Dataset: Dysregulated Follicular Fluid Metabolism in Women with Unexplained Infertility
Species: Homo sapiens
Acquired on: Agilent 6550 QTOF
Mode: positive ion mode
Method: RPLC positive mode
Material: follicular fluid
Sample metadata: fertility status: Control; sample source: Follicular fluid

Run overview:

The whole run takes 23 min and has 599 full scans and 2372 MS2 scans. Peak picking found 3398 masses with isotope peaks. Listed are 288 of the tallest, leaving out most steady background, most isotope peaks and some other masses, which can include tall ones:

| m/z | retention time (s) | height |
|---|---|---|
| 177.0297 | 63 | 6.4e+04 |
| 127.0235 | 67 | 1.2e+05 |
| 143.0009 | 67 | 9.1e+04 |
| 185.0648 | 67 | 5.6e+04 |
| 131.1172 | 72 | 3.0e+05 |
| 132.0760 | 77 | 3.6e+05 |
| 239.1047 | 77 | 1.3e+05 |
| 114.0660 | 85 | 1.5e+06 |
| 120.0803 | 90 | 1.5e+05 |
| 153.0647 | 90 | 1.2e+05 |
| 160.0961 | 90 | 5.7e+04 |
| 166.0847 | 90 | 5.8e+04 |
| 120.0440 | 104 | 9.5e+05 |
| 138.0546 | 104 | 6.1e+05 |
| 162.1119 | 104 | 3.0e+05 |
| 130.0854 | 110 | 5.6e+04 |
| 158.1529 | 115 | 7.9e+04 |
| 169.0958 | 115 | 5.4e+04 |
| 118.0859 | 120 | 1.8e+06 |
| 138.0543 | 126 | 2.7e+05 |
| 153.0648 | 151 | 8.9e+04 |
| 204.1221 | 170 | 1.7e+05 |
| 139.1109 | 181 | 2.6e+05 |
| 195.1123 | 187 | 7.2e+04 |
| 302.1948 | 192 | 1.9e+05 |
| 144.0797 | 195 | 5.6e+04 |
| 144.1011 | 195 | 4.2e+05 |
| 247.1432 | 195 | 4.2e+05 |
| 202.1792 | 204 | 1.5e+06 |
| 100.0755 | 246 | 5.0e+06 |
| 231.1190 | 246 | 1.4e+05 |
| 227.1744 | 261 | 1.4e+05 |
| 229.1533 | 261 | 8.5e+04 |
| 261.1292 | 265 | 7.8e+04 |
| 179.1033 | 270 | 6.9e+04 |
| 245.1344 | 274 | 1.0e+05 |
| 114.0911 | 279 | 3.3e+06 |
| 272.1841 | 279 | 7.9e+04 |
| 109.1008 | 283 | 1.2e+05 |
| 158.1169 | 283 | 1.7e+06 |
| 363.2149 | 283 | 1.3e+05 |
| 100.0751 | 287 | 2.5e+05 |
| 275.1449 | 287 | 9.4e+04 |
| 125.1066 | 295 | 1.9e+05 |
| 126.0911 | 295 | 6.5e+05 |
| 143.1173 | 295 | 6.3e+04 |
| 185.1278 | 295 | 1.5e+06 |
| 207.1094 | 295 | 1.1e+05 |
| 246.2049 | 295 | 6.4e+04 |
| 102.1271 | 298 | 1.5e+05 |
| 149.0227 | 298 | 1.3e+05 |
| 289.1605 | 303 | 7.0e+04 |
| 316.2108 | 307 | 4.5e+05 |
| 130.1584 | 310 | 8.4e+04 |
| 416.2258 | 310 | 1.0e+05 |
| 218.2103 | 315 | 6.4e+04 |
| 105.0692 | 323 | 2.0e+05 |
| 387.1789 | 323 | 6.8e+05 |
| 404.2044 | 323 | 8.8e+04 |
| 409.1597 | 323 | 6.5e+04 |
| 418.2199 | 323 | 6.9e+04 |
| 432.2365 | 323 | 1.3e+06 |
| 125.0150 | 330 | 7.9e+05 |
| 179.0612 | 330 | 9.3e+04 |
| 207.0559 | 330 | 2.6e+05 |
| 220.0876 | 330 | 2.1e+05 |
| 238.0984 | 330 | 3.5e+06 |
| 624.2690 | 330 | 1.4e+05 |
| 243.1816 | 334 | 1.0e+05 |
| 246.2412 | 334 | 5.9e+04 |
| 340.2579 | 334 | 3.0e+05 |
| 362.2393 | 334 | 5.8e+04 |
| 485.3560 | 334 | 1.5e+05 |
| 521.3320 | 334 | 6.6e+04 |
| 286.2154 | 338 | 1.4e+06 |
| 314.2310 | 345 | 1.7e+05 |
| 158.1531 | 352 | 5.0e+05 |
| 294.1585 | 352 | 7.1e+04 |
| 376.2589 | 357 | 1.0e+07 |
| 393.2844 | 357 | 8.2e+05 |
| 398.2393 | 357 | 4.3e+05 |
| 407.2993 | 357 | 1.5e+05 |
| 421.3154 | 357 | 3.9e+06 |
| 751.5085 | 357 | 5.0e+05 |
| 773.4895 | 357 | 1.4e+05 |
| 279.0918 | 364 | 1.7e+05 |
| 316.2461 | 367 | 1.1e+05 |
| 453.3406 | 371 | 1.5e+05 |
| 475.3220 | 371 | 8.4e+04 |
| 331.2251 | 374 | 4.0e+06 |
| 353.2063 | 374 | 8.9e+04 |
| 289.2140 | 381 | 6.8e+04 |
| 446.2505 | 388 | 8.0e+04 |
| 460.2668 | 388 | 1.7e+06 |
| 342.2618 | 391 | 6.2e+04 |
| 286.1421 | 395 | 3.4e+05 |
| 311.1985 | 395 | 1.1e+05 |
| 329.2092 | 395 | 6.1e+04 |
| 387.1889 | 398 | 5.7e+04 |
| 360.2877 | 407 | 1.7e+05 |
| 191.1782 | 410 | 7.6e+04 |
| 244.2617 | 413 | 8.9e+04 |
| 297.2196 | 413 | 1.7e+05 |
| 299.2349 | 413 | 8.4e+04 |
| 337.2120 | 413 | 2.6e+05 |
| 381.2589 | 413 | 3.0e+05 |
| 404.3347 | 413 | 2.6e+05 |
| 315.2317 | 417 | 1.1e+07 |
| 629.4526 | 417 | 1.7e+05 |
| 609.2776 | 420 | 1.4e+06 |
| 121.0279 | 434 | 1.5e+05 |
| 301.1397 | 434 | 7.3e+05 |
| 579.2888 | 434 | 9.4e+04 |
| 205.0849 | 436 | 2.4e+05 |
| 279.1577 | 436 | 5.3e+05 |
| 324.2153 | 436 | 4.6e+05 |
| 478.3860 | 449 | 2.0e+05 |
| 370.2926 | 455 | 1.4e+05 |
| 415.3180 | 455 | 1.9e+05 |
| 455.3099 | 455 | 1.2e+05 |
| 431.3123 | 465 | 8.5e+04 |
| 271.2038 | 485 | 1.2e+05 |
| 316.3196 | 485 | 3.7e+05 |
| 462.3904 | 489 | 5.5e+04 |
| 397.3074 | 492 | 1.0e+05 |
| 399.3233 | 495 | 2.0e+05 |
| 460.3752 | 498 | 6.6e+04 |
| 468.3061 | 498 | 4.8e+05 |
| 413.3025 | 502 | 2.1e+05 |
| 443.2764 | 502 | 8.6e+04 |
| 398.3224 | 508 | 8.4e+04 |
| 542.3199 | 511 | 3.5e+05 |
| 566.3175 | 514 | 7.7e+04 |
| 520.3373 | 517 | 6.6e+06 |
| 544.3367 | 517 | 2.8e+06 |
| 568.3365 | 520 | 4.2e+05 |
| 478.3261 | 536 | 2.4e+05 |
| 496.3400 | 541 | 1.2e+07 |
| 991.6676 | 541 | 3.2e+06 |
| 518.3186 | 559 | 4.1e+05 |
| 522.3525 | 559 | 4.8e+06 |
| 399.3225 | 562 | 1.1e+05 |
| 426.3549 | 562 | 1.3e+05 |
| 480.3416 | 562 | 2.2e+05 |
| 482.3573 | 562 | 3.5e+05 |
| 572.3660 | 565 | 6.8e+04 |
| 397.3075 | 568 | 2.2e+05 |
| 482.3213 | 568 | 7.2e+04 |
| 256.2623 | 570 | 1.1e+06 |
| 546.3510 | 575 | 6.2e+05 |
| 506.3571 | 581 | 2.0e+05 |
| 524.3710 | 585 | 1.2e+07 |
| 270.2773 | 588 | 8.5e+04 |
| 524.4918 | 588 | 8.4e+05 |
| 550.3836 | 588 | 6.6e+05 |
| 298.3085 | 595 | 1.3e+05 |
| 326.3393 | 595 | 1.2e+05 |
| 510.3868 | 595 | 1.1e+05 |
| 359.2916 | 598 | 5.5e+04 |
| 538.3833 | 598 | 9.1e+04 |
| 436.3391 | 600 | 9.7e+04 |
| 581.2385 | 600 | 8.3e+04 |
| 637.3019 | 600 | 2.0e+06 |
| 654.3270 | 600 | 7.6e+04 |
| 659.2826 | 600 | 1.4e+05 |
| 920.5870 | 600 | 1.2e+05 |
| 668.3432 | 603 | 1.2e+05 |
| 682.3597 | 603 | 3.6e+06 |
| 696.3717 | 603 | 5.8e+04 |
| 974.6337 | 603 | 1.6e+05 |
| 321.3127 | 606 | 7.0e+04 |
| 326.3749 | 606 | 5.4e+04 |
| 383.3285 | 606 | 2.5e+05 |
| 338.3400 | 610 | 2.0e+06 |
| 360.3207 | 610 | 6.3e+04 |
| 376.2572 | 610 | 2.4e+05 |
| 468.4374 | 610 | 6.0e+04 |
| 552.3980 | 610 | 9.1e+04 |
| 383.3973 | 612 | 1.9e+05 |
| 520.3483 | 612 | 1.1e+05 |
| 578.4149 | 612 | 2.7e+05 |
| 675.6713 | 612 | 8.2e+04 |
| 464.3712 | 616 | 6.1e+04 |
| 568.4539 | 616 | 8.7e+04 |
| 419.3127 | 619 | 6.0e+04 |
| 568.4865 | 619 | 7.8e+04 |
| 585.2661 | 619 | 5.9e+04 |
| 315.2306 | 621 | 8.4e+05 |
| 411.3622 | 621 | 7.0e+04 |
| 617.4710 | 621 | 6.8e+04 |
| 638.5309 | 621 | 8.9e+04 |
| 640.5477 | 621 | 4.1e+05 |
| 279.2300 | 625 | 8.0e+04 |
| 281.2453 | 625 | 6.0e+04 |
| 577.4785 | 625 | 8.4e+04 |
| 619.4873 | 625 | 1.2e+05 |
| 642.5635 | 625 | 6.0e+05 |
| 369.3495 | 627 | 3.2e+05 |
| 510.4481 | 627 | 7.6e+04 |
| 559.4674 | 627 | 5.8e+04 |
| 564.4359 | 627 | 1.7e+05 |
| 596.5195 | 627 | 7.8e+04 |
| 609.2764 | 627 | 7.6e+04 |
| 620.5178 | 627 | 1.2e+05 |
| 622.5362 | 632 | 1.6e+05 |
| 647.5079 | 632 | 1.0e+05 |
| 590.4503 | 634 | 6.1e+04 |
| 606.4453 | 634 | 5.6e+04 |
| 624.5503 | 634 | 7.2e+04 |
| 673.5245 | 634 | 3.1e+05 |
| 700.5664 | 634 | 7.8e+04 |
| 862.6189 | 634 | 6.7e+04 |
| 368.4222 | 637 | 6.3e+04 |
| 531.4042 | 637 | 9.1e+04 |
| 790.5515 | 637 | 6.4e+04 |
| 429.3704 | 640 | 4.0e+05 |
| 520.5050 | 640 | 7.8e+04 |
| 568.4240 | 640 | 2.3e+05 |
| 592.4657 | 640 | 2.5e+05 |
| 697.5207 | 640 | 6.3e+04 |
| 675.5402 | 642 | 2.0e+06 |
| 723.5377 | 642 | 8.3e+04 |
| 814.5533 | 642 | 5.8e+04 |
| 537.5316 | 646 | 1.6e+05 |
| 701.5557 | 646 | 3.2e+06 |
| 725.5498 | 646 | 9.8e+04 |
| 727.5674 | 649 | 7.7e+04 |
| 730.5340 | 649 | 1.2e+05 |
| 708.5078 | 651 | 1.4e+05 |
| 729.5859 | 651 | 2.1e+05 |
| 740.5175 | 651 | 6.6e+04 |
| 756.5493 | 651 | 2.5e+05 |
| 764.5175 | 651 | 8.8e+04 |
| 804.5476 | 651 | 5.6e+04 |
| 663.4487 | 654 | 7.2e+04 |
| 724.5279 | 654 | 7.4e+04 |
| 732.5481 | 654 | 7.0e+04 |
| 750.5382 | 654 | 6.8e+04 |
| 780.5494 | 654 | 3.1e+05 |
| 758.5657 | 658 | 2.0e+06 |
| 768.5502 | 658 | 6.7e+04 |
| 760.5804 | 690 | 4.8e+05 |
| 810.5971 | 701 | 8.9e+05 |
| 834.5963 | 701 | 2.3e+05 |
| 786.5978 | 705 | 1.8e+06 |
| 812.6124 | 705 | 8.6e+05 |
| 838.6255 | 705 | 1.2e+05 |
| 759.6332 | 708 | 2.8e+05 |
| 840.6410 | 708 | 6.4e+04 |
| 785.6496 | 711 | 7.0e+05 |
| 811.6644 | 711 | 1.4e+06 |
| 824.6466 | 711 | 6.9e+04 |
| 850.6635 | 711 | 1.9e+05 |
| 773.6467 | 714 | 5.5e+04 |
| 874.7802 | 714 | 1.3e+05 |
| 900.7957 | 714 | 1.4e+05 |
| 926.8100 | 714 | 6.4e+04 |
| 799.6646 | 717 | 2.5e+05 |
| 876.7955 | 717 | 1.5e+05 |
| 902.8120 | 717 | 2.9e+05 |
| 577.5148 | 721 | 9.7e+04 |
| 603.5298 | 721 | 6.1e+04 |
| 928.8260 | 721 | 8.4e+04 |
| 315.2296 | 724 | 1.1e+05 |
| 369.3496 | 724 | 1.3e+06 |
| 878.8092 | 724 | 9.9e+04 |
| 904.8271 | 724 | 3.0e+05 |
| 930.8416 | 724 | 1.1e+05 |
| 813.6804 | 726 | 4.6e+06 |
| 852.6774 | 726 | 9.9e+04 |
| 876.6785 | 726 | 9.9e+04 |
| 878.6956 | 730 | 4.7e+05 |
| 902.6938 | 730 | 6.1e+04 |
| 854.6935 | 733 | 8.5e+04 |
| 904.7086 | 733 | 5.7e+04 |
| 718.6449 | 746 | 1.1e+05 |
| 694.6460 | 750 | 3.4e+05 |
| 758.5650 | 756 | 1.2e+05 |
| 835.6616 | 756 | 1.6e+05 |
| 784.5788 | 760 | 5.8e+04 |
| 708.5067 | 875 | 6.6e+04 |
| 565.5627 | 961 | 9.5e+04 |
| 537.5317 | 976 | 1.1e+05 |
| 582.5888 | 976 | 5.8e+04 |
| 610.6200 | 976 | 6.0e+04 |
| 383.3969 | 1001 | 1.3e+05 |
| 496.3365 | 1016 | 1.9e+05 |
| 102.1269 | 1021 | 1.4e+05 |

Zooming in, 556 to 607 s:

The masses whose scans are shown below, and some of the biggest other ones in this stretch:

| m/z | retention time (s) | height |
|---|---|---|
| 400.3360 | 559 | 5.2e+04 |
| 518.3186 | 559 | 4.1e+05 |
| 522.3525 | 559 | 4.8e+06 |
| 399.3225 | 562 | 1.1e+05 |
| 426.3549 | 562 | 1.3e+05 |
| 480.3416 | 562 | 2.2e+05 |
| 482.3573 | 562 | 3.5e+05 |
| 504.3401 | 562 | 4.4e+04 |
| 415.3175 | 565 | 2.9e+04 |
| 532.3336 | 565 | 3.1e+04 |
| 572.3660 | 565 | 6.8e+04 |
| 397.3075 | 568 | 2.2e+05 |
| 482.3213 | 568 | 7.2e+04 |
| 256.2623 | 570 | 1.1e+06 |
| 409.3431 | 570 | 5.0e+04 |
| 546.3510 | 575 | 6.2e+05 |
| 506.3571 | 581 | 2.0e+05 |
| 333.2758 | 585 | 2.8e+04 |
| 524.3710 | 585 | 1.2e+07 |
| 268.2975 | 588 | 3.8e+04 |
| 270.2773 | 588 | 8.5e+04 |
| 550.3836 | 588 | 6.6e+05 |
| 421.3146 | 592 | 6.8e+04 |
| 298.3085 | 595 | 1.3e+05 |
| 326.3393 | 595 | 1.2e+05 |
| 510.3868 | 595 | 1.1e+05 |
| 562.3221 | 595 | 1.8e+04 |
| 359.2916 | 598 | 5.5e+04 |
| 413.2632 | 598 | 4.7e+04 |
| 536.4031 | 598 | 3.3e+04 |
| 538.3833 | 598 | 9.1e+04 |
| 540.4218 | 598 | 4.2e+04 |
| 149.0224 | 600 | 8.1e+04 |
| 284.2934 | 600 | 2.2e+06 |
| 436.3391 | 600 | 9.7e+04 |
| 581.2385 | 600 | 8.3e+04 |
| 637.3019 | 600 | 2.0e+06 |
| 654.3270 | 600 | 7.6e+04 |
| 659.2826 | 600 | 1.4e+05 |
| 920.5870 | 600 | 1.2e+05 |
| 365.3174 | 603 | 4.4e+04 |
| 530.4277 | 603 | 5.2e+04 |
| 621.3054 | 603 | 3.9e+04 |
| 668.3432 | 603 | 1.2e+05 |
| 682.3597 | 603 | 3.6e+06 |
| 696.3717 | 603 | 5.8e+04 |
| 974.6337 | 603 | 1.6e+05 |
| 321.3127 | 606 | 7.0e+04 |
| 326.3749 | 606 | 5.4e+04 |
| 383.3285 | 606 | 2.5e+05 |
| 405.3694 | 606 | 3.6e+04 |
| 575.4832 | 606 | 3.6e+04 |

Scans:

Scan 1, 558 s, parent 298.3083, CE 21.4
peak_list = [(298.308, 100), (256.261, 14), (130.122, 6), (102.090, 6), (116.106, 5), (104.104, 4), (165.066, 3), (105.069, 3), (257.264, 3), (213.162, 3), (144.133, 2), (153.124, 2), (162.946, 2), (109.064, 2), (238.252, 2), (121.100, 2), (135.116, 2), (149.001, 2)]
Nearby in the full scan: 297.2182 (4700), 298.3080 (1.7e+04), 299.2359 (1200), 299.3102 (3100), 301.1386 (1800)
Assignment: The ion is C19H40NO+.
Peak formulas, by exact mass: 102.090 C5H12NO+ (C14H28 lost) | 116.106 C6H14NO+ (C13H26 lost) | 121.100 C9H13+ | 130.122 C7H16NO+ (C12H24 lost) | 135.116 C10H15+ | 238.252 C16H32N+ (C3H8O lost) | 256.261 C16H34NO+ (C3H6 lost) | 298.308 C19H40NO+ (precursor)

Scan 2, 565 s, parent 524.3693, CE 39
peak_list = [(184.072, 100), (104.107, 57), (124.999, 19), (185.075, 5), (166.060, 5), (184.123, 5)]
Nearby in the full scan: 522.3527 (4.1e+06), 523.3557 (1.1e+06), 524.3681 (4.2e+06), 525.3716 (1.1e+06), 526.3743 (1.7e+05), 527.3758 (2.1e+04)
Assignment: LPC 18:0, C26H54NO7P, [M+H]+; lysophosphatidylcholine by its class-specific fragments.
Peak formulas, by exact mass: 104.107 C5H14NO+ | 124.999 C2H6O4P+ | 184.072 C5H15NO4P+

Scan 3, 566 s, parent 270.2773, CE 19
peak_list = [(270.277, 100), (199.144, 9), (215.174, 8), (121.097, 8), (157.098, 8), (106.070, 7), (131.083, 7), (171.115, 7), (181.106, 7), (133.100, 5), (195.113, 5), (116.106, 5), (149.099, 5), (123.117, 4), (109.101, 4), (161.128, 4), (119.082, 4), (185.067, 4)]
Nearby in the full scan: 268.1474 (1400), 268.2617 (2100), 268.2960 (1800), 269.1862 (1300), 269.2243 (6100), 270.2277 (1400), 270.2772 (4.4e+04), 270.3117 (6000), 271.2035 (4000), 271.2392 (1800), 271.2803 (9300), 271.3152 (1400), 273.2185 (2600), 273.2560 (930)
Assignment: Tentative composition C17H36NO+. A better scan would help confirm this.

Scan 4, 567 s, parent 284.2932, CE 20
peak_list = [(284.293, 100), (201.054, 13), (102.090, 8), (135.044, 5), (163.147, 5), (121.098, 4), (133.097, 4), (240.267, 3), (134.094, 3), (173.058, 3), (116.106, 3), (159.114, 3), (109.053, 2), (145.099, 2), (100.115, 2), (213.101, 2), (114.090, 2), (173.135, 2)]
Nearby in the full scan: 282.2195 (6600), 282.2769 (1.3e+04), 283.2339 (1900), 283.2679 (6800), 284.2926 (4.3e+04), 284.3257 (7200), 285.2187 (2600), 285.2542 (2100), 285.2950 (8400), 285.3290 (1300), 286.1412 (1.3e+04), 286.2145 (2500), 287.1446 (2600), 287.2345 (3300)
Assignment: Tentative composition C18H38NO+.

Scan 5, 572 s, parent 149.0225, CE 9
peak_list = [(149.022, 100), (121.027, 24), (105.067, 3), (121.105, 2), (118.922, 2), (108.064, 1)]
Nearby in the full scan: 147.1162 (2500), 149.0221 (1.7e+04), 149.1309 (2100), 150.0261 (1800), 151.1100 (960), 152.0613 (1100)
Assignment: The ion is C8H5O3+.
Peak formulas, by exact mass: 121.027 C7H5O2+ (CO lost) | 149.022 C8H5O3+ (precursor)

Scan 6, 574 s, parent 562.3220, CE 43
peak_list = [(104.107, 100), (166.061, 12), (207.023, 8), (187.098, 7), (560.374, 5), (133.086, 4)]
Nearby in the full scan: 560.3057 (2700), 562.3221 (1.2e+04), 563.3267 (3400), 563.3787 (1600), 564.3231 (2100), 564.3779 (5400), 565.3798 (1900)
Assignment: Tentatively the lipid LPC 18:0 or its isomer PC O-18:0 (C26H54NO7P, [M+K]+). Another ion of the same compound would help confirm this.
Peak formulas, by exact mass: 104.107 C5H14NO+

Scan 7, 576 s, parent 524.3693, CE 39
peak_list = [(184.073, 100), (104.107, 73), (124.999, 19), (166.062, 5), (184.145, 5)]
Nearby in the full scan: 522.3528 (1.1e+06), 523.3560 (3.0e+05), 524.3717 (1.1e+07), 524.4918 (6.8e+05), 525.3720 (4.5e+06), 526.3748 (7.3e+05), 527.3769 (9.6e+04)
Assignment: lysophosphatidylcholine; LPC 18:0; C26H54NO7P; [M+H]+. The spectrum gives chain length, not branching or attachment site.
Peak formulas, by exact mass: 104.107 C5H14NO+ | 124.999 C2H6O4P+ | 166.062 C5H13NO3P+ | 184.073 C5H15NO4P+

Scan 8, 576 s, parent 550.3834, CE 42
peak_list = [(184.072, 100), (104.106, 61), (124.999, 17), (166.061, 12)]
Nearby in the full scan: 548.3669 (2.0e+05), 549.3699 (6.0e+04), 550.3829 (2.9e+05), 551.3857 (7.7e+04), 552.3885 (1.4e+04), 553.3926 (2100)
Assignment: Lipid LPC 20:1 (C28H56NO7P, [M+H]+); chains and positions are not fixed.
Peak formulas, by exact mass: 104.106 C5H14NO+ | 124.999 C2H6O4P+ | 166.061 C5H13NO3P+ | 184.072 C5H15NO4P+

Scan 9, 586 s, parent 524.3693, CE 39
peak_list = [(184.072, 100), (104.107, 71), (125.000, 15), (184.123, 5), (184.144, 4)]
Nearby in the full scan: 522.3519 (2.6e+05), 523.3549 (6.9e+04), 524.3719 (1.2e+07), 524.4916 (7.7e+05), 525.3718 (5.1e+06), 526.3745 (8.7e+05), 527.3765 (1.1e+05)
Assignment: Level 3: LPC 18:0 | C26H54NO7P | [M+H]+.
Peak formulas, by exact mass: 104.107 C5H14NO+ | 125.000 C2H6O4P+ | 184.072 C5H15NO4P+

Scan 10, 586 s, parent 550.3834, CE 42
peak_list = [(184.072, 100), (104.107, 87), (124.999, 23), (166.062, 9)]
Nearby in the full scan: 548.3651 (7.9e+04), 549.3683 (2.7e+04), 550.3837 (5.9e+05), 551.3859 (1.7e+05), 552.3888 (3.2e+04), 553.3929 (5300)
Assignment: Level 3: LPC 20:1 | C28H56NO7P | [M+H]+. Double-bond position and branching are not determined.
Peak formulas, by exact mass: 104.107 C5H14NO+ | 124.999 C2H6O4P+ | 166.062 C5H13NO3P+ | 184.072 C5H15NO4P+

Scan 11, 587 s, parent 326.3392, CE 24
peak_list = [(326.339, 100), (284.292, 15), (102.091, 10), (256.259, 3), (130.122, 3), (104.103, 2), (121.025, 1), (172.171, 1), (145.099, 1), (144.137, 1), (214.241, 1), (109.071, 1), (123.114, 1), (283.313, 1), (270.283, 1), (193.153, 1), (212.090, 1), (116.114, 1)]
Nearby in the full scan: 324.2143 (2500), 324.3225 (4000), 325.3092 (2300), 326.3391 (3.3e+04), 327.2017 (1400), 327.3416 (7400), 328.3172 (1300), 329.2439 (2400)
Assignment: Ion C21H44NO+, likely [M+H]+ of C21H43NO; structure open. Likely class: Fatty Acyls.
Structure candidates for C21H43NO [M+H]+, most likely first: N-propyloctadecanamide, CCCCCCCCCCCCCCCCCC(=O)NCCC 19% | N-hexadecylpentanamide, CCCCCCCCCCCCCCCCNC(=O)CCCC 5% | not listed 76%
Peak formulas, by exact mass: 102.091 C5H12NO+ | 130.122 C7H16NO+ (C14H28 lost) | 144.137 C8H18NO+ (C13H26 lost) | 284.292 C18H38NO+ (C3H6 lost) | 326.339 C21H44NO+ (precursor)

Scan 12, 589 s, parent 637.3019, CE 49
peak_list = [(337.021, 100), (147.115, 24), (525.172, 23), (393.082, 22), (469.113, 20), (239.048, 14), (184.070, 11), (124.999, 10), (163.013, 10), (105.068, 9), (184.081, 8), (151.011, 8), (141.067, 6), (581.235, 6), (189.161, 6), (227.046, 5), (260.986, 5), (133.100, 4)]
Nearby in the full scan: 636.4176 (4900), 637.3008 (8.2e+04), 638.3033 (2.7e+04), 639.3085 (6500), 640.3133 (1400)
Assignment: Tentative composition C33H51O8P2+.
Structure candidates for C33H50O8P2 [M+H]+, most likely first: CC(C)(C)c1ccc(OP2(=O)OCC3(CO2)COP(=O)(Oc2ccc(C(C)(C)C)cc2C(C)(C)C)OC3)c(C(C)(C)C)c1 26% | CC(C)(C)c1cccc(C(C)(C)C)c1OP1(=O)OCC2(CO1)COP(=O)(Oc1c(C(C)(C)C)cccc1C(C)(C)C)OC2 (in silico) 7% | not listed 67%
Peak formulas, by exact mass: 124.999 C2H6O4P+ | 133.100 C10H13+ | 141.067 C4H14O3P+ | 147.115 C11H15+ | 163.013 C5H8O4P+ | 227.046 C10H12O4P+ | 260.986 C12H7O3P2+ | 337.021 C11H15O8P2+ | 393.082 C15H23O8P2+ | 469.113 C21H27O8P2+ (C12H24 lost)

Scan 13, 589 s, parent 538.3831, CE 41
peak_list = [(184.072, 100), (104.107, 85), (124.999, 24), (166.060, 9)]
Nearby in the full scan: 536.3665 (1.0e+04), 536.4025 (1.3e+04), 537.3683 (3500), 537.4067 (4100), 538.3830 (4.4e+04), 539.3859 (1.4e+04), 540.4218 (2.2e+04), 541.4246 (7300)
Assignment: LPC 19:0, C27H56NO7P, [M+H]+; lysophosphatidylcholine by its class-specific fragments. The spectrum gives chain length, not branching or attachment site.
Peak formulas, by exact mass: 104.107 C5H14NO+ | 124.999 C2H6O4P+ | 184.072 C5H15NO4P+

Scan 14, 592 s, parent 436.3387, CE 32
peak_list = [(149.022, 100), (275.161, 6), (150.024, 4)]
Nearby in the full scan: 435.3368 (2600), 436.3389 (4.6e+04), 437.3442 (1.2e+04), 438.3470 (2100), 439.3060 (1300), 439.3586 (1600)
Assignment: Tentative composition C26H46NO4+.
Peak formulas, by exact mass: 149.022 C8H5O3+

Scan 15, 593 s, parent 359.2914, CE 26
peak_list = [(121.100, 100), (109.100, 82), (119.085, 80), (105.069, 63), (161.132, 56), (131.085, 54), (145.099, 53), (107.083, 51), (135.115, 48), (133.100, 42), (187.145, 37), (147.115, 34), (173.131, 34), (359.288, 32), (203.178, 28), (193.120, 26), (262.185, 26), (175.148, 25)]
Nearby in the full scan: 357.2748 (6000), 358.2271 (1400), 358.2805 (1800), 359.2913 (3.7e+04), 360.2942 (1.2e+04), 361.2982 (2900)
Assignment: The ion is C24H39O2+.
Peak formulas, by exact mass: 105.069 C8H9+ | 109.100 C8H13+ | 119.085 C9H11+ | 121.100 C9H13+ | 131.085 C10H11+ | 133.100 C10H13+ | 135.115 C10H15+ | 147.115 C11H15+ | 173.131 C13H17+ (C11H22O2 lost) | 175.148 C13H19+ (C11H20O2 lost) | 193.120 C12H17O2+ (C12H22 lost) | 203.178 C15H23+ (C9H16O2 lost) | 359.288 C24H39O2+ (precursor)

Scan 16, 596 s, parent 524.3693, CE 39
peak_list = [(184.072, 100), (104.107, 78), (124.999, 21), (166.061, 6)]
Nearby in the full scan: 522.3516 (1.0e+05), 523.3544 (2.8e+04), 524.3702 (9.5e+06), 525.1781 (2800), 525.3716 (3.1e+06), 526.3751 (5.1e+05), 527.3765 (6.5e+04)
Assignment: Level 3: LPC 18:0 | C26H54NO7P | [M+H]+. The spectrum gives chain length, not branching or attachment site.
Peak formulas, by exact mass: 104.107 C5H14NO+ | 124.999 C2H6O4P+ | 166.061 C5H13NO3P+ | 184.072 C5H15NO4P+

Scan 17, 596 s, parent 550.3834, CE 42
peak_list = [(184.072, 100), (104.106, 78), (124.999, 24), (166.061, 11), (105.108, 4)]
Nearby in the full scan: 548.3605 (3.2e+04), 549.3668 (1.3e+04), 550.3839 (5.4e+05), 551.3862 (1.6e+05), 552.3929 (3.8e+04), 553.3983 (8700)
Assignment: LPC 20:1, C28H56NO7P, [M+H]+; lysophosphatidylcholine by its class-specific fragments.
Peak formulas, by exact mass: 104.106 C5H14NO+ | 124.999 C2H6O4P+ | 166.061 C5H13NO3P+ | 184.072 C5H15NO4P+

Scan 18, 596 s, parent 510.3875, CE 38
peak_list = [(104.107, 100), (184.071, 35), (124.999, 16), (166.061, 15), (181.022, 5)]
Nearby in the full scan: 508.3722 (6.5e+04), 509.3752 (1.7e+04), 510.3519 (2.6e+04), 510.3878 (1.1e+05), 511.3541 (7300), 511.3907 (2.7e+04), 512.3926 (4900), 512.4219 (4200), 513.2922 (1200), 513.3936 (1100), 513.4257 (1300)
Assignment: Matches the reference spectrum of LPC O-18:0: C26H56NO6P, ion [M+H]+. Branching and the place of the chain on the backbone are not determined. Class: ether lysophosphatidylcholine.
Peak formulas, by exact mass: 104.107 C5H14NO+ | 124.999 C2H6O4P+ | 184.071 C5H15NO4P+

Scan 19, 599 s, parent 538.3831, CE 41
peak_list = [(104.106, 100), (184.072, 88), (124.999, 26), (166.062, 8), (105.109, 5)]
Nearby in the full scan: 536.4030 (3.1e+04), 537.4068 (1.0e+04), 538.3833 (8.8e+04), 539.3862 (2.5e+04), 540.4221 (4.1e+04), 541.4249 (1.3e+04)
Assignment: Level 3: LPC 19:0 | C27H56NO7P | [M+H]+. Branching and the place of the chain on the backbone are not determined.
Peak formulas, by exact mass: 104.106 C5H14NO+ | 124.999 C2H6O4P+ | 166.062 C5H13NO3P+ | 184.072 C5H15NO4P+

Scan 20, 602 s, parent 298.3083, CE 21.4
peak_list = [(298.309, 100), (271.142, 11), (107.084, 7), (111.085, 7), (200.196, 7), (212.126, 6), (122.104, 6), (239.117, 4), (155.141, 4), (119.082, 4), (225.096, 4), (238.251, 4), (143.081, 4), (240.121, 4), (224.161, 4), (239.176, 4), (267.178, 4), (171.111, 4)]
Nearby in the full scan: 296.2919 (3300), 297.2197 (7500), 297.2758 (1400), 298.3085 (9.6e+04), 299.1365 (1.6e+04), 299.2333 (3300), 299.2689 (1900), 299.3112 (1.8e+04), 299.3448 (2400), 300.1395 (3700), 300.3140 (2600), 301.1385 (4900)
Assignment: Tentative composition C19H40NO+.

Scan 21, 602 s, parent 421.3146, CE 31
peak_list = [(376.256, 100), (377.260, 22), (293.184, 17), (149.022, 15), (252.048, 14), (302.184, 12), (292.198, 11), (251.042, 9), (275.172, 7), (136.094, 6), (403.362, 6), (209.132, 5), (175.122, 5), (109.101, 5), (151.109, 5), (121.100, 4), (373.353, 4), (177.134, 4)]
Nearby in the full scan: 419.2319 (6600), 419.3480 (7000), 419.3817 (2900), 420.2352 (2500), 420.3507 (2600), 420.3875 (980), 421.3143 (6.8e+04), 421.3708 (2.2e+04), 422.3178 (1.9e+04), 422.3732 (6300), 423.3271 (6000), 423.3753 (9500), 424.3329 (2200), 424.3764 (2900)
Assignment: Neutral losses: C2H7N to 376.256. Low-mass fragments fit 109.101 C8H13+. Candidate ion formulas, none certain: C23H41N4O3+, score 0.18. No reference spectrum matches.

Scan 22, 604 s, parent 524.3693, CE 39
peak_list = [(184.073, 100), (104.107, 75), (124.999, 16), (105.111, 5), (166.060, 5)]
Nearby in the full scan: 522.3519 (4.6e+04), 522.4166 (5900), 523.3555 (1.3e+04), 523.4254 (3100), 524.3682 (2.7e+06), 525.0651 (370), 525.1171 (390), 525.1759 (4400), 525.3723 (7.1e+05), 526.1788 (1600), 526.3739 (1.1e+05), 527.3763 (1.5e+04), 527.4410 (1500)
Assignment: Level 3: LPC 18:0 | C26H54NO7P | [M+H]+. Branching and the place of the chain on the backbone are not determined.
Peak formulas, by exact mass: 104.107 C5H14NO+ | 124.999 C2H6O4P+ | 184.073 C5H15NO4P+

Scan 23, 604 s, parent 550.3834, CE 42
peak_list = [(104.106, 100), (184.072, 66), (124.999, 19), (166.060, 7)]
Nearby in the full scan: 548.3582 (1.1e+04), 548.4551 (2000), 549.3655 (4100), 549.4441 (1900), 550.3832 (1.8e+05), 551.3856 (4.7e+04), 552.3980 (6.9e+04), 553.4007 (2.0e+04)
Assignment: Lipid: LPC 20:1 (C28H56NO7P, [M+H]+). Double-bond position and branching are not determined.
Peak formulas, by exact mass: 104.106 C5H14NO+ | 124.999 C2H6O4P+ | 184.072 C5H15NO4P+

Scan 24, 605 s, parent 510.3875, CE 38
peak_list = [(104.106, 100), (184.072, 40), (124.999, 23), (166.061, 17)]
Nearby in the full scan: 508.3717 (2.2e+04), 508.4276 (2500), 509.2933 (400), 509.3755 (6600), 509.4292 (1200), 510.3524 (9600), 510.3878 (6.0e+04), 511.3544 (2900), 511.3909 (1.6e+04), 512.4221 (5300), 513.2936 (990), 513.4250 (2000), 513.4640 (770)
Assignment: Lipid LPC O-18:0 (C26H56NO6P, [M+H]+), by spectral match.
Peak formulas, by exact mass: 104.106 C5H14NO+ | 124.999 C2H6O4P+ | 184.072 C5H15NO4P+

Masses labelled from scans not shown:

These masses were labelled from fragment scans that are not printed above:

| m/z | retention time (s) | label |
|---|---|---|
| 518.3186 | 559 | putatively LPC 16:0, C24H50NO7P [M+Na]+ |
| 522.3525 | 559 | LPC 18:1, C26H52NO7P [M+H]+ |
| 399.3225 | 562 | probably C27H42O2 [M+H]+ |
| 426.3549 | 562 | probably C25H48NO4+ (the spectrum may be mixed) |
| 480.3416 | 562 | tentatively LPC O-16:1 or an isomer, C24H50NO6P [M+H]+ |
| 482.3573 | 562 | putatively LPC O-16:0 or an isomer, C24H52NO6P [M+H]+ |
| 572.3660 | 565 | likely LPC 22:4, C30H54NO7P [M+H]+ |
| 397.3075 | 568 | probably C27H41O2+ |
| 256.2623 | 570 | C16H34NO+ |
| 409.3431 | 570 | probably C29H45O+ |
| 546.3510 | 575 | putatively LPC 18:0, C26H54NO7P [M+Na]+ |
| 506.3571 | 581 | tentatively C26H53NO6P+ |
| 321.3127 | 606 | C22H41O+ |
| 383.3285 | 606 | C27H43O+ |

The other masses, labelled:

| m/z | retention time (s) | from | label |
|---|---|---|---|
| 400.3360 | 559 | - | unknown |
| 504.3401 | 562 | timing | probably [M+Na]+ of the molecule that gives 482.3573 (putatively LPC O-16:0 or an isomer) |
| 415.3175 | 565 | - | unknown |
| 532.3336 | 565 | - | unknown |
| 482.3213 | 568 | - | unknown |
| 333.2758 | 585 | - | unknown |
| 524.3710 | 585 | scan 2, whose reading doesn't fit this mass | unknown |
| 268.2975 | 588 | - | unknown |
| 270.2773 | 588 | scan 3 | tentatively C17H36NO+ |
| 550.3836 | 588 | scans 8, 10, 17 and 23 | LPC 20:1, C28H56NO7P [M+H]+ |
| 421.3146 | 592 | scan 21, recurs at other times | unknown (perhaps background, or a peak's tail) |
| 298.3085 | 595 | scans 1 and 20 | C19H40NO+ |
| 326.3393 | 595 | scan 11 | probably C21H43NO [M+H]+ |
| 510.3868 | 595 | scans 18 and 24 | putatively LPC O-18:0, C26H56NO6P [M+H]+ |
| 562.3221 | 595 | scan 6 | tentatively LPC 18:0 or its isomer PC O-18:0, C26H54NO7P [M+K]+ |
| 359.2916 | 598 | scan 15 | C24H39O2+ |
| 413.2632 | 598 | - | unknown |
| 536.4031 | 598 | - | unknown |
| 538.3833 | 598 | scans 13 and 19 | LPC 19:0, C27H56NO7P [M+H]+ |
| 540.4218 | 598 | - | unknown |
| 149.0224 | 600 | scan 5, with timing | C8H5O3+, probably an in-source fragment of the molecule that gives 436.3391 (tentatively C26H46NO4+) |
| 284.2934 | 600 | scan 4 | tentatively C18H38NO+ |
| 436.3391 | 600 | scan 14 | tentatively C26H46NO4+ |
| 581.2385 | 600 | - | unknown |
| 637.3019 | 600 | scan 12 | tentatively C33H51O8P2+, which with 659.2826 and 654.3270 fits [M+H]+ of C33H50O8P2 |
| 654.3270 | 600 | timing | probably [M+NH4]+ of the molecule that gives 637.3019 (tentatively C33H50O8P2) |
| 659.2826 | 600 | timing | probably [M+Na]+ of the molecule that gives 637.3019 (tentatively C33H50O8P2) |
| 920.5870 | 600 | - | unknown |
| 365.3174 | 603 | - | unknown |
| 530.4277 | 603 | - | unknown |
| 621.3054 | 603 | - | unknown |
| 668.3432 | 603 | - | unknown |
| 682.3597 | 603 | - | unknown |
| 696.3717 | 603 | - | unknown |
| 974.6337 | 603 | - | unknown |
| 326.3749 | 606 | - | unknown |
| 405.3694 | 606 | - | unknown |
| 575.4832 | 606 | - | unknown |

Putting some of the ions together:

- At 562 s, 2 masses probably come from one molecule, putatively LPC O-16:0 or an isomer (C24H52NO6P): 482.3573 [M+H]+ and 504.3401 [M+Na]+.
- At 600 s, 3 masses probably come from one molecule, C33H50O8P2: 637.3019 [M+H]+, 659.2826 [M+Na]+ and 654.3270 [M+NH4]+.